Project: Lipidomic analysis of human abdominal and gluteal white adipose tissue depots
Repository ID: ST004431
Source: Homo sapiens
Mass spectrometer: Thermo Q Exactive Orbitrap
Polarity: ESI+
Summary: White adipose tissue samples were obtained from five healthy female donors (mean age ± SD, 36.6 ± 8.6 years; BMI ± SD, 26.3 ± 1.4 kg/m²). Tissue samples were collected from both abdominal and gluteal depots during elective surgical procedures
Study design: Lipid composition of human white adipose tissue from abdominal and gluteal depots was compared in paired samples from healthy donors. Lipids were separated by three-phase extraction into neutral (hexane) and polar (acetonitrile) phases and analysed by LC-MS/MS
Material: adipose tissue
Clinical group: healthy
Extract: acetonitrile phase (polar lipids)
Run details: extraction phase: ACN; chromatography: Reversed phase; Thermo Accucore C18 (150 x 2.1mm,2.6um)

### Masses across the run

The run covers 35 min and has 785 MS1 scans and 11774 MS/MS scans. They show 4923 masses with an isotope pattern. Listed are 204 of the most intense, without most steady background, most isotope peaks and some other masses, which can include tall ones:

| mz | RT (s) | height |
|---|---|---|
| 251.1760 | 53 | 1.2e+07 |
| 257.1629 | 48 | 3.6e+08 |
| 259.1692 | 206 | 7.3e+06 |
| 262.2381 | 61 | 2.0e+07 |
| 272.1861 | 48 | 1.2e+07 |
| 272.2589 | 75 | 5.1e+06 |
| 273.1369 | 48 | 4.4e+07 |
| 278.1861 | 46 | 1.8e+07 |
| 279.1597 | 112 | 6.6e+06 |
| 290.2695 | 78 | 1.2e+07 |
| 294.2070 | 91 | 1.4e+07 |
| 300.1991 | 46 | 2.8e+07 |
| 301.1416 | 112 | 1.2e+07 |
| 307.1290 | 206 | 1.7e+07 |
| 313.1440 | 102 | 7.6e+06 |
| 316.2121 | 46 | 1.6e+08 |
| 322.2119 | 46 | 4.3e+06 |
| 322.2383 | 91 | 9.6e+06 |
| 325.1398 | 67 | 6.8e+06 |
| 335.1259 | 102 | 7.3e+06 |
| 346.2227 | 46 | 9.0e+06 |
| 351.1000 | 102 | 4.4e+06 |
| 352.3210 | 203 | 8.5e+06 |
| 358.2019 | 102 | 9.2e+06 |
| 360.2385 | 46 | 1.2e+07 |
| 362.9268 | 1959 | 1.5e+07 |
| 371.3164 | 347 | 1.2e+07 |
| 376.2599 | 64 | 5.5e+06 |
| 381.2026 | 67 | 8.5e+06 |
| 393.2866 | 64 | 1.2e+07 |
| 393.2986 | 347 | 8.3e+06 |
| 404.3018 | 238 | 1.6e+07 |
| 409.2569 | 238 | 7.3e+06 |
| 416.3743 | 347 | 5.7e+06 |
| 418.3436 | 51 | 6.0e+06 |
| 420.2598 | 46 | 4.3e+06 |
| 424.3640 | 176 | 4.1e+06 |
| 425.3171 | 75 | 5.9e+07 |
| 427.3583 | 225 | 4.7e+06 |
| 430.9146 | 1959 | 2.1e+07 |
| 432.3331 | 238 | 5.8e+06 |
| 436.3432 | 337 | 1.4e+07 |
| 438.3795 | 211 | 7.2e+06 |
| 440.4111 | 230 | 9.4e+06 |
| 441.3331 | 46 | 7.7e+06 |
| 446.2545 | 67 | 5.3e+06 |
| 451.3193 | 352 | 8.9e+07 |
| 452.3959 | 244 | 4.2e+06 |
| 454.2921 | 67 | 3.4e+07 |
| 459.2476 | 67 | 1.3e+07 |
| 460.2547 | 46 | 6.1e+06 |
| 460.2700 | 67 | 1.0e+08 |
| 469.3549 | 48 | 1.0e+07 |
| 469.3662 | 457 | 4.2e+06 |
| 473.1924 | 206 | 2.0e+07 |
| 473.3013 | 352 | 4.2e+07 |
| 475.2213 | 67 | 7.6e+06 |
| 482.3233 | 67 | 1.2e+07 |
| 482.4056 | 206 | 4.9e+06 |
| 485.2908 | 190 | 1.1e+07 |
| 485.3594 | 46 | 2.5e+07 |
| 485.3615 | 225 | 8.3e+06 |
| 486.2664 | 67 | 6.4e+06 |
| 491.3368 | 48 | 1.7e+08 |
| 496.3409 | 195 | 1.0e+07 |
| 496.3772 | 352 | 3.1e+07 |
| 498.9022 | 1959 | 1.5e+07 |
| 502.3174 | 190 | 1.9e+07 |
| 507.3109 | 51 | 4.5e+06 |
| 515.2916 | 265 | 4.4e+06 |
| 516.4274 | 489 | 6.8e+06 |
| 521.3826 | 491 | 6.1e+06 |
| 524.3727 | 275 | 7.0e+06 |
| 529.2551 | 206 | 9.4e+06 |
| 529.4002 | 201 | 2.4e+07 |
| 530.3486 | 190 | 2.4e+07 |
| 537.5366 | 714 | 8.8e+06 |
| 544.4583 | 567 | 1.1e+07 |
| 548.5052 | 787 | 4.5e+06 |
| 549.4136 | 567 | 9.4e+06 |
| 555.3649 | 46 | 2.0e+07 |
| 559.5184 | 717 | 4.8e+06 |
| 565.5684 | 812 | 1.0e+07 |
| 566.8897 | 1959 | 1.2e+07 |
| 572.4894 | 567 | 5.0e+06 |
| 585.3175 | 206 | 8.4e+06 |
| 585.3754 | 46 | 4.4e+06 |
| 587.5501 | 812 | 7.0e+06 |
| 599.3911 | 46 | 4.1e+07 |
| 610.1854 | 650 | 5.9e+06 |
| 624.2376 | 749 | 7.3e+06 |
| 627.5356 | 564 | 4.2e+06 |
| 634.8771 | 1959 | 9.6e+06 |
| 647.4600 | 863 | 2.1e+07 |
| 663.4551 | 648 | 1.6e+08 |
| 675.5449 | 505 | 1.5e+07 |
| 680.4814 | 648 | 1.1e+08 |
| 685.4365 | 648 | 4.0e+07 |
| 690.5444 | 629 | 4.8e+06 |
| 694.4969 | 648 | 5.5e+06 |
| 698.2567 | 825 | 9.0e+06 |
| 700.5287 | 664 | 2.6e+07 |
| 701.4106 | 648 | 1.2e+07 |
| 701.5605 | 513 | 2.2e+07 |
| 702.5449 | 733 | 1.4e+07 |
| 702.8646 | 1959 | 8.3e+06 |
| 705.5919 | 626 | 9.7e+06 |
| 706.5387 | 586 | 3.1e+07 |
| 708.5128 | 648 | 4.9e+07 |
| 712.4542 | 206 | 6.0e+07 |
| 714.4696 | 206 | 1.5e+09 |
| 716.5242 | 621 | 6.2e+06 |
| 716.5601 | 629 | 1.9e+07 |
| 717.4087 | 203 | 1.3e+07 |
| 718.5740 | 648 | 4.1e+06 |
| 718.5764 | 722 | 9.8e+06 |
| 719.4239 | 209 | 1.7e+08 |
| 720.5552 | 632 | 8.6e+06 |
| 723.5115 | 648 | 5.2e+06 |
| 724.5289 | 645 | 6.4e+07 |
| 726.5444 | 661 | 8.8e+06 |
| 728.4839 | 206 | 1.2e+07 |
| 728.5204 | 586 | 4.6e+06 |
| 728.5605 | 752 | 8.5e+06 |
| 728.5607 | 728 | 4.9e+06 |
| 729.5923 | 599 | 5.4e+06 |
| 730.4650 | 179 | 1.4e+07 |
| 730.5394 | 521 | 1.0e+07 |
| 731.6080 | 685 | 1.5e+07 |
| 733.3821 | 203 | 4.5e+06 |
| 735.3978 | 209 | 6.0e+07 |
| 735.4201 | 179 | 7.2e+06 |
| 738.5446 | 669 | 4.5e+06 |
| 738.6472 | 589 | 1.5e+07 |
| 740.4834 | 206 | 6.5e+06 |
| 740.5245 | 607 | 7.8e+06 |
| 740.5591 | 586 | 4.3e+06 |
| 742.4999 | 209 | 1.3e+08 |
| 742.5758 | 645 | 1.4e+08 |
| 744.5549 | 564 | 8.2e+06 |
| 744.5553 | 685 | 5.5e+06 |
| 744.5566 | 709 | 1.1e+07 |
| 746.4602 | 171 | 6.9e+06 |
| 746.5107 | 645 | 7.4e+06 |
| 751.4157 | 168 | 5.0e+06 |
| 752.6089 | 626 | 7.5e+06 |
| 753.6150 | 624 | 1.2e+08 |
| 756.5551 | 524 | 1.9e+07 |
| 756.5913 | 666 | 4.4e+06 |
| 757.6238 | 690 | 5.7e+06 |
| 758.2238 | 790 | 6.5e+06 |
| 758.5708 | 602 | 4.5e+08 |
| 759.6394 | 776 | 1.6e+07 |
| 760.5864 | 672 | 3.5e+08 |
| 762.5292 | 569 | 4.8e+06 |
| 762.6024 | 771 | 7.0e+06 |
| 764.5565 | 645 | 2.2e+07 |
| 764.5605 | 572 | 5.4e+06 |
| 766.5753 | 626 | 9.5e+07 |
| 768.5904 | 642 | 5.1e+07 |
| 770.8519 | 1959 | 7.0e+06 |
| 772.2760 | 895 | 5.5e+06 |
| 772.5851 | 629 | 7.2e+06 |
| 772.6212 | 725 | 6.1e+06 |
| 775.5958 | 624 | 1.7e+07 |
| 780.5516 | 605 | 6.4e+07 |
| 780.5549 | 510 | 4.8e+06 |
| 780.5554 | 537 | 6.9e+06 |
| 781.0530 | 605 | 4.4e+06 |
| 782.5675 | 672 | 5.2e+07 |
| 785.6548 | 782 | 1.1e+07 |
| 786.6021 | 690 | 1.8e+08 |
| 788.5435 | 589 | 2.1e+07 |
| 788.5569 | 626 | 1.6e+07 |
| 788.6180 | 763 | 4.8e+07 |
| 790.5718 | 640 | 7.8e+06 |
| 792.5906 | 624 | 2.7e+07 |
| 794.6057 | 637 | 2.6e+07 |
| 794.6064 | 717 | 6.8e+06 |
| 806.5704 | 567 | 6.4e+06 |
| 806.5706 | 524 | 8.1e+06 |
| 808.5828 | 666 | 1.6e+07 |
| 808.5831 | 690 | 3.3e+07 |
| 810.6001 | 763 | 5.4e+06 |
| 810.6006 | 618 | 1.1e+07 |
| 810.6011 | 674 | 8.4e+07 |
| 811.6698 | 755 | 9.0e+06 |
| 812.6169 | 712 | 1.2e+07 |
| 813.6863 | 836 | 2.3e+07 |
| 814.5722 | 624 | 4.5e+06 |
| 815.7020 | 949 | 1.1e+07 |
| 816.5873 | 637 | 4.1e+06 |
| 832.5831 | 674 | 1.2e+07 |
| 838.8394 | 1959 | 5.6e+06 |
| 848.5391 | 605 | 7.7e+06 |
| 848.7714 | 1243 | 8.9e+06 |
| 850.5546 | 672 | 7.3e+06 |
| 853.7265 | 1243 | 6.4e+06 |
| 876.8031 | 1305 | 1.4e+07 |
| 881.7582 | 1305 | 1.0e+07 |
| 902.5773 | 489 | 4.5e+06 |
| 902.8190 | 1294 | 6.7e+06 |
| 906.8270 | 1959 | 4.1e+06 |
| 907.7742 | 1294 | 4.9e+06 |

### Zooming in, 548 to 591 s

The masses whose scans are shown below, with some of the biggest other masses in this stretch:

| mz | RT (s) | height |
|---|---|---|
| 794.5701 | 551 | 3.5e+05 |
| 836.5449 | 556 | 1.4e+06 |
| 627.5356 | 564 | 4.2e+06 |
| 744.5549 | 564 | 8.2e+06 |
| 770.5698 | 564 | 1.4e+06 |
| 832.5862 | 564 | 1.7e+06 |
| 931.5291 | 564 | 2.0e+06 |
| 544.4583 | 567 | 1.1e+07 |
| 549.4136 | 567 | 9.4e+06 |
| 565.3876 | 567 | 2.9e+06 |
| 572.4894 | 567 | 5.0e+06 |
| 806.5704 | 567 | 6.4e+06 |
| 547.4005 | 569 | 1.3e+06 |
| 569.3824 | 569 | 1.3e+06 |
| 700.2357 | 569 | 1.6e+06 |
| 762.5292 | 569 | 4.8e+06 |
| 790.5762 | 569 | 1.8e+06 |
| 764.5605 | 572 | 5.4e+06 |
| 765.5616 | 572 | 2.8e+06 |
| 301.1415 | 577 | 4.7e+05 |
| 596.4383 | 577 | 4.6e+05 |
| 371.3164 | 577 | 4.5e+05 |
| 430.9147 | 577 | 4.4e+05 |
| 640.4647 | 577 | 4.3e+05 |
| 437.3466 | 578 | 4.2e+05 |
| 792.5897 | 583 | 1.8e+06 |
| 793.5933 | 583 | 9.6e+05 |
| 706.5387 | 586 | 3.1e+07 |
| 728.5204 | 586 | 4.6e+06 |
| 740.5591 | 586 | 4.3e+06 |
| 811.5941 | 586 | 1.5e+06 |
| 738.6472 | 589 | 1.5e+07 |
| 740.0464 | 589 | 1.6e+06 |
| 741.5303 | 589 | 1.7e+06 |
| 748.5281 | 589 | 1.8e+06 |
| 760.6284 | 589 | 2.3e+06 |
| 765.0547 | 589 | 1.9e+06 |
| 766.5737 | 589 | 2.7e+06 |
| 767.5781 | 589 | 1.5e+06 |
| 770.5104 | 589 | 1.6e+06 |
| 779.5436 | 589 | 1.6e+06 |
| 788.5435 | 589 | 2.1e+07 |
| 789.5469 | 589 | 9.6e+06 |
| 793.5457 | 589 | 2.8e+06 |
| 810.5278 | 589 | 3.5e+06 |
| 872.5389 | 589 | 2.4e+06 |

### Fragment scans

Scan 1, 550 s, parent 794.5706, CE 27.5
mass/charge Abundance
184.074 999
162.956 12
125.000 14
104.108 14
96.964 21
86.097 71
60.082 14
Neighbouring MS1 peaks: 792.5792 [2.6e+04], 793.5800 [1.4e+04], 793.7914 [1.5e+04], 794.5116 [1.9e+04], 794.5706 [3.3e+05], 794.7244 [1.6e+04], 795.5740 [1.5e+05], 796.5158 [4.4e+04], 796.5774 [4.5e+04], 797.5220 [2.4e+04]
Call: The ion is C45H81NO8P+. Confidence 1.00. Class: Glycerophospholipids.
Assigned peaks: 184.074 C5H15NO4P+; 86.097 C5H12N+

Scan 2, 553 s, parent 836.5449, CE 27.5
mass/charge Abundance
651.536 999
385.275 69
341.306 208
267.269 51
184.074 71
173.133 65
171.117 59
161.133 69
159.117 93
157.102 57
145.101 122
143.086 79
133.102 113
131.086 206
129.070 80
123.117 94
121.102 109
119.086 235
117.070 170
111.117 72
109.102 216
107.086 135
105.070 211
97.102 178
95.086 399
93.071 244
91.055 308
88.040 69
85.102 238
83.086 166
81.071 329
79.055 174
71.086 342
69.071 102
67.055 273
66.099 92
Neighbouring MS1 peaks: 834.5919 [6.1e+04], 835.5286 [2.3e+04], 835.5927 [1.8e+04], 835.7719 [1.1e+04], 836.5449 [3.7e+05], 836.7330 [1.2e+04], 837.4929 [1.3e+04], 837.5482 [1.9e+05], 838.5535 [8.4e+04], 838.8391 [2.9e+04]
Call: The ion is C46H79NO10P+. Confidence 1.00. Class: Glycerophospholipids.
Assigned peaks: 385.275 C25H37O3+; 341.306 C21H41O3+; 267.269 C18H35O+; 184.074 C5H15NO4P+; 173.133 C13H17+; 171.117 C13H15+; 161.133 C12H17+; 159.117 C12H15+; 157.102 C12H13+; 145.101 C11H13+; 143.086 C11H11+; 133.102 C10H13+; 131.086 C10H11+; 129.070 C10H9+; 123.117 C9H15+; 121.102 C9H13+; 119.086 C9H11+; 117.070 C9H9+; 111.117 C8H15+; 109.102 C8H13+; 107.086 C8H11+; 105.070 C8H9+; 97.102 C7H13+; 95.086 C7H11+; 93.071 C7H9+; 91.055 C7H7+; 88.040 C3H6NO2+; 85.102 C6H13+; 83.086 C6H11+; 81.071 C6H9+; 79.055 C6H7+; 71.086 C5H11+; 69.071 C5H9+; 67.055 C5H7+

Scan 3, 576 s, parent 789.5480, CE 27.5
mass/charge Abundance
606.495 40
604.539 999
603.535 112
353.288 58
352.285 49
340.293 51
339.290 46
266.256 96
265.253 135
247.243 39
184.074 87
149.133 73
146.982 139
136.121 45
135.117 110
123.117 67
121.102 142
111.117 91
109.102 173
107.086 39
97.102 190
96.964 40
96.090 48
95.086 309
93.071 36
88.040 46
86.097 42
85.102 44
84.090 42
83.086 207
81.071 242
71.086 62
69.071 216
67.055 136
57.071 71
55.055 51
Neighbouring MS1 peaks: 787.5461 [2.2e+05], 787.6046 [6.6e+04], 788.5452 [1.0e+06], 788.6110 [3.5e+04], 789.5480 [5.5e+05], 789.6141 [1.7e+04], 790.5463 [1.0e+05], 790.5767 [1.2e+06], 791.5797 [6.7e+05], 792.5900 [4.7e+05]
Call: The ion is C42H79NO10P+. Confidence 0.96. Class: Glycerophospholipids. What was isolated is the M+1 isotope of that ion.

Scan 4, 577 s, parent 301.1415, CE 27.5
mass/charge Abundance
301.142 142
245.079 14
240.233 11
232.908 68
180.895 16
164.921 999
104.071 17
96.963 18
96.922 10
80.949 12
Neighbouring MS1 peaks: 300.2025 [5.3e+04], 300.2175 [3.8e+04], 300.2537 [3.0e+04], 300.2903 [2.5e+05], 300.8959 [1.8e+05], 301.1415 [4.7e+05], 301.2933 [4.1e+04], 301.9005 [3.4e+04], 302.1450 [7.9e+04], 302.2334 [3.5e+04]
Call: The ion is C16H22NaO4+. Another ion of the same compound would help confirm this. Much of the strong signal is not assigned to this ion.

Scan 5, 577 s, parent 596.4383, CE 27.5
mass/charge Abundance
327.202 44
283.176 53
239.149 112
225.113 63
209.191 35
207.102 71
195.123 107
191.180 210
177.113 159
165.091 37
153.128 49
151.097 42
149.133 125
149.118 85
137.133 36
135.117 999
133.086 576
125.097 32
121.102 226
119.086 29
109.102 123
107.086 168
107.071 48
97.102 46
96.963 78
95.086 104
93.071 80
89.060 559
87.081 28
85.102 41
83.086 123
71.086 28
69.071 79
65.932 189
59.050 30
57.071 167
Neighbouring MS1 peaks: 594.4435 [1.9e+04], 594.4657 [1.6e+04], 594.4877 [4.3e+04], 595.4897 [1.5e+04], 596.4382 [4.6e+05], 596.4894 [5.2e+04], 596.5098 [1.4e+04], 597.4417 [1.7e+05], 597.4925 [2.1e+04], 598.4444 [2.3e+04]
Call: Best ion formula, uncertain: C30H62NO10+. Confidence 0.52.
Assigned peaks: 327.202 C14H31O8+; 283.176 C12H27O7+; 239.149 C10H23O6+; 225.113 C12H17O4+; 207.102 C12H15O3+; 195.123 C8H19O5+; 191.180 C14H23+; 177.113 C8H17O4+; 153.128 C10H17O+; 151.097 C6H15O4+; 149.133 C11H17+; 149.118 C7H17O3+; 135.117 C10H15+; 133.086 C6H13O3+; 121.102 C9H13+; 109.102 C8H13+; 107.086 C8H11+; 107.071 C4H11O3+; 97.102 C7H13+; 95.086 C7H11+; 93.071 C7H9+; 89.060 C4H9O2+; 85.102 C6H13+; 83.086 C6H11+; 69.071 C5H9+; 57.071 C4H9+

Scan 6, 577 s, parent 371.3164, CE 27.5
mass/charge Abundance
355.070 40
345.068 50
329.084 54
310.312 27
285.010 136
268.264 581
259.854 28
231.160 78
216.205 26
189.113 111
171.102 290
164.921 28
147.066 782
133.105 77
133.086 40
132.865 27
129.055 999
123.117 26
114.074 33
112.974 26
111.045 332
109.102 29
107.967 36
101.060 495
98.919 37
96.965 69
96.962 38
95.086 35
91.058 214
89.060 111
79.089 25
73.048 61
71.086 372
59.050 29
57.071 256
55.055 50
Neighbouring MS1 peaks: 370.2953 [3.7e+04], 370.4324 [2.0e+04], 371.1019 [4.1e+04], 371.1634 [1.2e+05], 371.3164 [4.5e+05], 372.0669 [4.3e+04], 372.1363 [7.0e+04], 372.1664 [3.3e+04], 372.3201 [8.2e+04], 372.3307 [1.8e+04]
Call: Tentatively Di(2-ethylhexyl) adipate, CCCCC(CC)COC(=O)CCCCC(=O)OCC(CC)CCCC (C22H42O4, [M+H]+). Confidence 0.67. Class: Fatty Acyls.
Assigned peaks: 231.160 C12H23O4+; 189.113 C9H17O4+; 171.102 C9H15O3+; 147.066 C6H11O4+; 129.055 C6H9O3+; 111.045 C6H7O2+; 101.060 C5H9O2+; 71.086 C5H11+; 57.071 C4H9+; 55.055 C4H7+
Possible structures for C22H42O4 [M+H]+ (probability): Di(2-ethylhexyl) adipate, CCCCC(CC)COC(=O)CCCCC(=O)OCC(CC)CCCC: 0.67; Dioctyl adipate, CCCCCCCCOC(=O)CCCCC(=O)OCCCCCCCC: 0.08; other: 0.25

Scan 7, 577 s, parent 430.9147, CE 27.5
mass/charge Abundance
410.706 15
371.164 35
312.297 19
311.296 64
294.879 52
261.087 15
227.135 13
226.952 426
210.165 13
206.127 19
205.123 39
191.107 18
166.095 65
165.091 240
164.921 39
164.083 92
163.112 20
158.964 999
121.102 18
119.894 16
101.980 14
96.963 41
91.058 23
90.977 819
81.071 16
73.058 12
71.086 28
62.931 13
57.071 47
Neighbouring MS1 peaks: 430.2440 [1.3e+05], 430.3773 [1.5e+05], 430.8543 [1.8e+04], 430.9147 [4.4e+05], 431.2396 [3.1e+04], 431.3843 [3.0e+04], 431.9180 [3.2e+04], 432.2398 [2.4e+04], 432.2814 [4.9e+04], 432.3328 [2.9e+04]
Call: Reads as salt cluster ion. Confidence 0.84.

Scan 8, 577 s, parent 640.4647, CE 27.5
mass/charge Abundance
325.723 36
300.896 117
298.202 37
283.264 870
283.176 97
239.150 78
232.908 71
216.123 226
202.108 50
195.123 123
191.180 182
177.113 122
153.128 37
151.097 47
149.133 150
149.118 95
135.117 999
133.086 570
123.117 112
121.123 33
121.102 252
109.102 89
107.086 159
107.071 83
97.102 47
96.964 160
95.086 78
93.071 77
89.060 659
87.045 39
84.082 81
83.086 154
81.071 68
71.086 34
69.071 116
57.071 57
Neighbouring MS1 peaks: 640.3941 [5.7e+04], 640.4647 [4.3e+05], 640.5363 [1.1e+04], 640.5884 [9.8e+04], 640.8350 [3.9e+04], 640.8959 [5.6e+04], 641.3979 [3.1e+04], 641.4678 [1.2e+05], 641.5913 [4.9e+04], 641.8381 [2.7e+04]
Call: Best ion formula, uncertain: C32H66NO11+. The call may need more than this one scan. Confidence 0.79.
Assigned peaks: 283.264 C18H35O2+; 283.176 C12H27O7+; 239.150 C10H23O6+; 216.123 C10H18NO4+; 202.108 C9H16NO4+; 195.123 C8H19O5+; 191.180 C14H23+; 177.113 C8H17O4+; 151.097 C6H15O4+; 149.133 C11H17+; 149.118 C7H17O3+; 135.117 C10H15+; 133.086 C6H13O3+; 123.117 C9H15+; 121.102 C9H13+; 109.102 C8H13+; 107.086 C8H11+; 107.071 C4H11O3+; 97.102 C7H13+; 95.086 C7H11+; 93.071 C7H9+; 89.060 C4H9O2+; 83.086 C6H11+; 81.071 C6H9+; 69.071 C5H9+; 57.071 C4H9+

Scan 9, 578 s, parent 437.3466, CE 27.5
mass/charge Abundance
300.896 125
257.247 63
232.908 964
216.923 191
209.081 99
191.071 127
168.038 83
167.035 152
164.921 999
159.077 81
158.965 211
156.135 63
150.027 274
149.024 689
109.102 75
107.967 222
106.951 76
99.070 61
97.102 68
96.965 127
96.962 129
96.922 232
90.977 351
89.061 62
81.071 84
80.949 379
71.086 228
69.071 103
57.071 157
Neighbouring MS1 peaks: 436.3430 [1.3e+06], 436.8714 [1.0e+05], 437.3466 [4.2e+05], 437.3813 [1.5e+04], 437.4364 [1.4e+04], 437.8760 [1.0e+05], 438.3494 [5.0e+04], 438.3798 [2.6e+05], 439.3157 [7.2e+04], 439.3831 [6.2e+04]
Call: The ion is C26H46NO4+. What was isolated is the M+1 isotope of that ion.

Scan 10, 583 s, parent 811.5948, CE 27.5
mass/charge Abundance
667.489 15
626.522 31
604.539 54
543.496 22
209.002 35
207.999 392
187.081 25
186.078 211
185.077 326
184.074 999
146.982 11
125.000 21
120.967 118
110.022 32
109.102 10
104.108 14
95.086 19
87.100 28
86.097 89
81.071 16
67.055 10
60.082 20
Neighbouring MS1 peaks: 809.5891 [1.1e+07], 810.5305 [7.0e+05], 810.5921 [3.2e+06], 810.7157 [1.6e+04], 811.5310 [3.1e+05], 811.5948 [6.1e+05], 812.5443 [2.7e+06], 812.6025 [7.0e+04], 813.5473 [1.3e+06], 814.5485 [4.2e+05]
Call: Best ion formula, uncertain: C45H84N2O8P+. Another ion of the same compound would help confirm this.

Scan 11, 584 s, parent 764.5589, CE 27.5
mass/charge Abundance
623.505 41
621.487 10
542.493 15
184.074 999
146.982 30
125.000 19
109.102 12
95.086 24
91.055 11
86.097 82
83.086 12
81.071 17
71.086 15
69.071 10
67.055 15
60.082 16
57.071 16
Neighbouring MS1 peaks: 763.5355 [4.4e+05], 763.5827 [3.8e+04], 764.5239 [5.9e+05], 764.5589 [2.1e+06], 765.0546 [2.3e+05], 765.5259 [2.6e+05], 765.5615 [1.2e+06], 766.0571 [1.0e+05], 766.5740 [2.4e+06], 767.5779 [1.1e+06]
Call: Likely the lipid PC O-36:6 (C44H78NO7P, [M+H]+). Confidence 0.87.
Assigned peaks: 184.074 C5H15NO4P+; 86.097 C5H12N+

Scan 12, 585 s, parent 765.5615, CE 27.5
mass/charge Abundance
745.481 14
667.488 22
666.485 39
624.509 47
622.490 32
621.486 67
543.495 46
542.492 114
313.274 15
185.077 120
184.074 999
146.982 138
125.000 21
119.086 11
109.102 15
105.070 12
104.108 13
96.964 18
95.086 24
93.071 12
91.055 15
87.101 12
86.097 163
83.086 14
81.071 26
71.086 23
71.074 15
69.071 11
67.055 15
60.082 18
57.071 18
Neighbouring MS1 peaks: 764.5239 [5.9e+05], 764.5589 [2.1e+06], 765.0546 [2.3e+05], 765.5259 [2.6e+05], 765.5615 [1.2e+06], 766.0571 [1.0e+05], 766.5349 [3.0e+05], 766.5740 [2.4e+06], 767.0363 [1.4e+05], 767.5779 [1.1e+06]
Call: A weak lead: PC O-36:6, C44H78NO7P, [M+H]+. What was isolated is the M+1 isotope of that ion. Confidence 0.62.

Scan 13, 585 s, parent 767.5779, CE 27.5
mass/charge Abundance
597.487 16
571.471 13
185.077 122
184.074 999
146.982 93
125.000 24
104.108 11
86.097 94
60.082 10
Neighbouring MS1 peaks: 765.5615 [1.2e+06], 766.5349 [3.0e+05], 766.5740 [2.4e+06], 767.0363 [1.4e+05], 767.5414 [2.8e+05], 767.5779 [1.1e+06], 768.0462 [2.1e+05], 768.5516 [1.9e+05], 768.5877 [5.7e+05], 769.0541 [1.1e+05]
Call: The ion is C44H81NO7P+. Confidence 0.98. Class: Glycerophospholipids. What was isolated is the M+1 isotope of that ion.

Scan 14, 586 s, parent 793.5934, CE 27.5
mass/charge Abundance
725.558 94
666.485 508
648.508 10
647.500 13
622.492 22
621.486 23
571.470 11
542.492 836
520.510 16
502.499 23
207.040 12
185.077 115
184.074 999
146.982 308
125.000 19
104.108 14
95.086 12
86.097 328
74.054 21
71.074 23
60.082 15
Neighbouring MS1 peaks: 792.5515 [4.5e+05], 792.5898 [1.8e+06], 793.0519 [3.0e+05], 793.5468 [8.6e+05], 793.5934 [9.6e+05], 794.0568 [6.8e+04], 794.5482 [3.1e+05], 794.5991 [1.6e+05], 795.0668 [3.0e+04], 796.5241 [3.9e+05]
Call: The ion is C46H83NO7P+. What was isolated is the M+1 isotope of that ion.

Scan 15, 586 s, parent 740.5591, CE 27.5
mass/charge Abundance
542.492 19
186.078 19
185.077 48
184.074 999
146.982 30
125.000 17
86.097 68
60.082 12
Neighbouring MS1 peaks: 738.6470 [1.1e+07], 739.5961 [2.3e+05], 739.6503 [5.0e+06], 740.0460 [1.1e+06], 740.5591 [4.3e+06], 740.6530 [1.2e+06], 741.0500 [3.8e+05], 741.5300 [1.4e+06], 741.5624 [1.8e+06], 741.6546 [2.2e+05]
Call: Likely the lipid PC O-34:4 (C42H78NO7P, [M+H]+). Confidence 0.88.
Assigned peaks: 184.074 C5H15NO4P+; 86.097 C5H12N+

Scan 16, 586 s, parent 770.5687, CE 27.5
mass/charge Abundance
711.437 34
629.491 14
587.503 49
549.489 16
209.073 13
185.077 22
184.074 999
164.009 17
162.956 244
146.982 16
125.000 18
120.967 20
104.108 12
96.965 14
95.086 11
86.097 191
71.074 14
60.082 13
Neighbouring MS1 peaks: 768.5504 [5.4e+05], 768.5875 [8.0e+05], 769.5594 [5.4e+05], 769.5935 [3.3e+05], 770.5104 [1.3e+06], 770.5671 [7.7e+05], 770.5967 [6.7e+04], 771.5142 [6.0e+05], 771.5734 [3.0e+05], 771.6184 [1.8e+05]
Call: Best ion formula, uncertain: C43H81NO8P+. The spectrum may be mixed.
Assigned peaks: 184.074 C5H15NO4P+; 86.097 C5H12N+

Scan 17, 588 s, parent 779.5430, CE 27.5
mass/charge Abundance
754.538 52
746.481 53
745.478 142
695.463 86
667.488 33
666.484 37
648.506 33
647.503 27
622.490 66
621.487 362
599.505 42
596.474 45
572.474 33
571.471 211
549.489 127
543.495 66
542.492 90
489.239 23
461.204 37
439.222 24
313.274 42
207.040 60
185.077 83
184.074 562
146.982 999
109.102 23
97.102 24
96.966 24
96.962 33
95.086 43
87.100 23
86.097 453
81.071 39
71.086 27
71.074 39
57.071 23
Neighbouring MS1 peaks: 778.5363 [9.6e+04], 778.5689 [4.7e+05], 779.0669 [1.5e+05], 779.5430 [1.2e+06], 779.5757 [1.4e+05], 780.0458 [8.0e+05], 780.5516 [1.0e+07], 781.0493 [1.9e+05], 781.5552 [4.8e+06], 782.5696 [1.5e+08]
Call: Reads as multiply charged ion. Another ion of the same compound would help confirm this. Confidence 0.90.

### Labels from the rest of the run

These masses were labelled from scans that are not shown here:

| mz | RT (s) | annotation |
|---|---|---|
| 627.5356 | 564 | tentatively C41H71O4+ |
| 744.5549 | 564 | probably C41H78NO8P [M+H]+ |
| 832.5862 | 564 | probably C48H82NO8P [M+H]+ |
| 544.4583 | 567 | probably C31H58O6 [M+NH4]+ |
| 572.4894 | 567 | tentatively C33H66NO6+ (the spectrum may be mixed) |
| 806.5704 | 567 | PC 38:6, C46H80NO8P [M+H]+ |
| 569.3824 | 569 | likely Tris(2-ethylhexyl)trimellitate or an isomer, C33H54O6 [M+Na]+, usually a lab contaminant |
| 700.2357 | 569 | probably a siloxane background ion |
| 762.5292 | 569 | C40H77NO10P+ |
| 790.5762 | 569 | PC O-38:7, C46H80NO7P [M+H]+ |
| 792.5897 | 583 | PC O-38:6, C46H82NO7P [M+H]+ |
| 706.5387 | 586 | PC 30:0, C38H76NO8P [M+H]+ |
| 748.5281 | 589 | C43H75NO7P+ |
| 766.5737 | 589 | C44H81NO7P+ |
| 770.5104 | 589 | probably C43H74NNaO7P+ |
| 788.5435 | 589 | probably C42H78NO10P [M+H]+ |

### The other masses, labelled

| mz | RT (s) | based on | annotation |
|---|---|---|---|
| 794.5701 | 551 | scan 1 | C45H81NO8P+ |
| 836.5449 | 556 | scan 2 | C46H79NO10P+ |
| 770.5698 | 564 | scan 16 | tentatively C43H81NO8P+ (the spectrum may be mixed) |
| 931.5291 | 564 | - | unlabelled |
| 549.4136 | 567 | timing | probably [M+Na]+ of the molecule that gives 544.4583 (C31H58O6) |
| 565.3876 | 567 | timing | probably [M+K]+ of the molecule that gives 544.4583 (C31H58O6) |
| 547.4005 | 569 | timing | probably [M+H]+ of the molecule that gives 569.3824 (likely Tris(2-ethylhexyl)trimellitate or an isomer), usually a lab contaminant |
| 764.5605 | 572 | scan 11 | likely PC O-36:6, C44H78NO7P [M+H]+ |
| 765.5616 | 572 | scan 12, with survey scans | probably an isotope peak of 764.5605 |
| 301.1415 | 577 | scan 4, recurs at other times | probably C16H22NaO4+ (the spectrum may be mixed) (perhaps background, or a peak's tail) |
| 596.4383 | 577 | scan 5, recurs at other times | tentatively C30H62NO10+ (perhaps background, or a peak's tail) |
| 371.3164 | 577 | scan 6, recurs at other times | tentatively Di(2-ethylhexyl) adipate, C22H42O4 [M+H]+, usually a lab contaminant (perhaps background, or a peak's tail) |
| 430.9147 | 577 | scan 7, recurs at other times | probably a salt cluster ion (perhaps background, or a peak's tail) |
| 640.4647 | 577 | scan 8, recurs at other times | tentatively C32H66NO11+ (perhaps background, or a peak's tail) |
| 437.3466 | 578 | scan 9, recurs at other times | perhaps an isotope peak of C26H46NO4+ (perhaps background, or a peak's tail) |
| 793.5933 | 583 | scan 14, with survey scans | probably an isotope peak of 792.5897 |
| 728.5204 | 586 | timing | probably [M+Na]+ of the molecule that gives 706.5387 (PC 30:0) |
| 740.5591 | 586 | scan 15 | likely PC O-34:4, C42H78NO7P [M+H]+ |
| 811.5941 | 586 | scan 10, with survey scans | probably an isotope peak of 808.5851, and not the ion that its scan alone suggests |
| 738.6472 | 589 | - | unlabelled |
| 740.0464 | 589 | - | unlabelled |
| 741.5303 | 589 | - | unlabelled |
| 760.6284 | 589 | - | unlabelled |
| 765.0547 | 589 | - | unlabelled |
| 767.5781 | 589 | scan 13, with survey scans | probably an isotope peak of 766.5737 |
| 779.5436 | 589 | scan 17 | probably a multiply charged ion |
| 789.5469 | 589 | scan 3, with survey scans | probably an isotope peak of 788.5435 |
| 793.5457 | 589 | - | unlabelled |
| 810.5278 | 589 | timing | probably [M+Na]+ of the molecule that gives 788.5435 (C42H78NO10P) |
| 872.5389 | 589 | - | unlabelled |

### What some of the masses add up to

- At 567 s, 3 masses probably come from one molecule, C31H58O6: 544.4583 [M+NH4]+, 549.4136 [M+Na]+ and 565.3876 [M+K]+.
- At 569 s, 2 masses probably come from one molecule, likely Tris(2-ethylhexyl)trimellitate or an isomer (C33H54O6), usually a lab contaminant: 569.3824 [M+Na]+ and 547.4005 [M+H]+.
- At 586 s, 2 masses probably come from one molecule, PC 30:0 (C38H76NO8P): 706.5387 [M+H]+ and 728.5204 [M+Na]+.
- At 589 s, 2 masses probably come from one molecule, C42H78NO10P: 788.5435 [M+H]+ and 810.5278 [M+Na]+.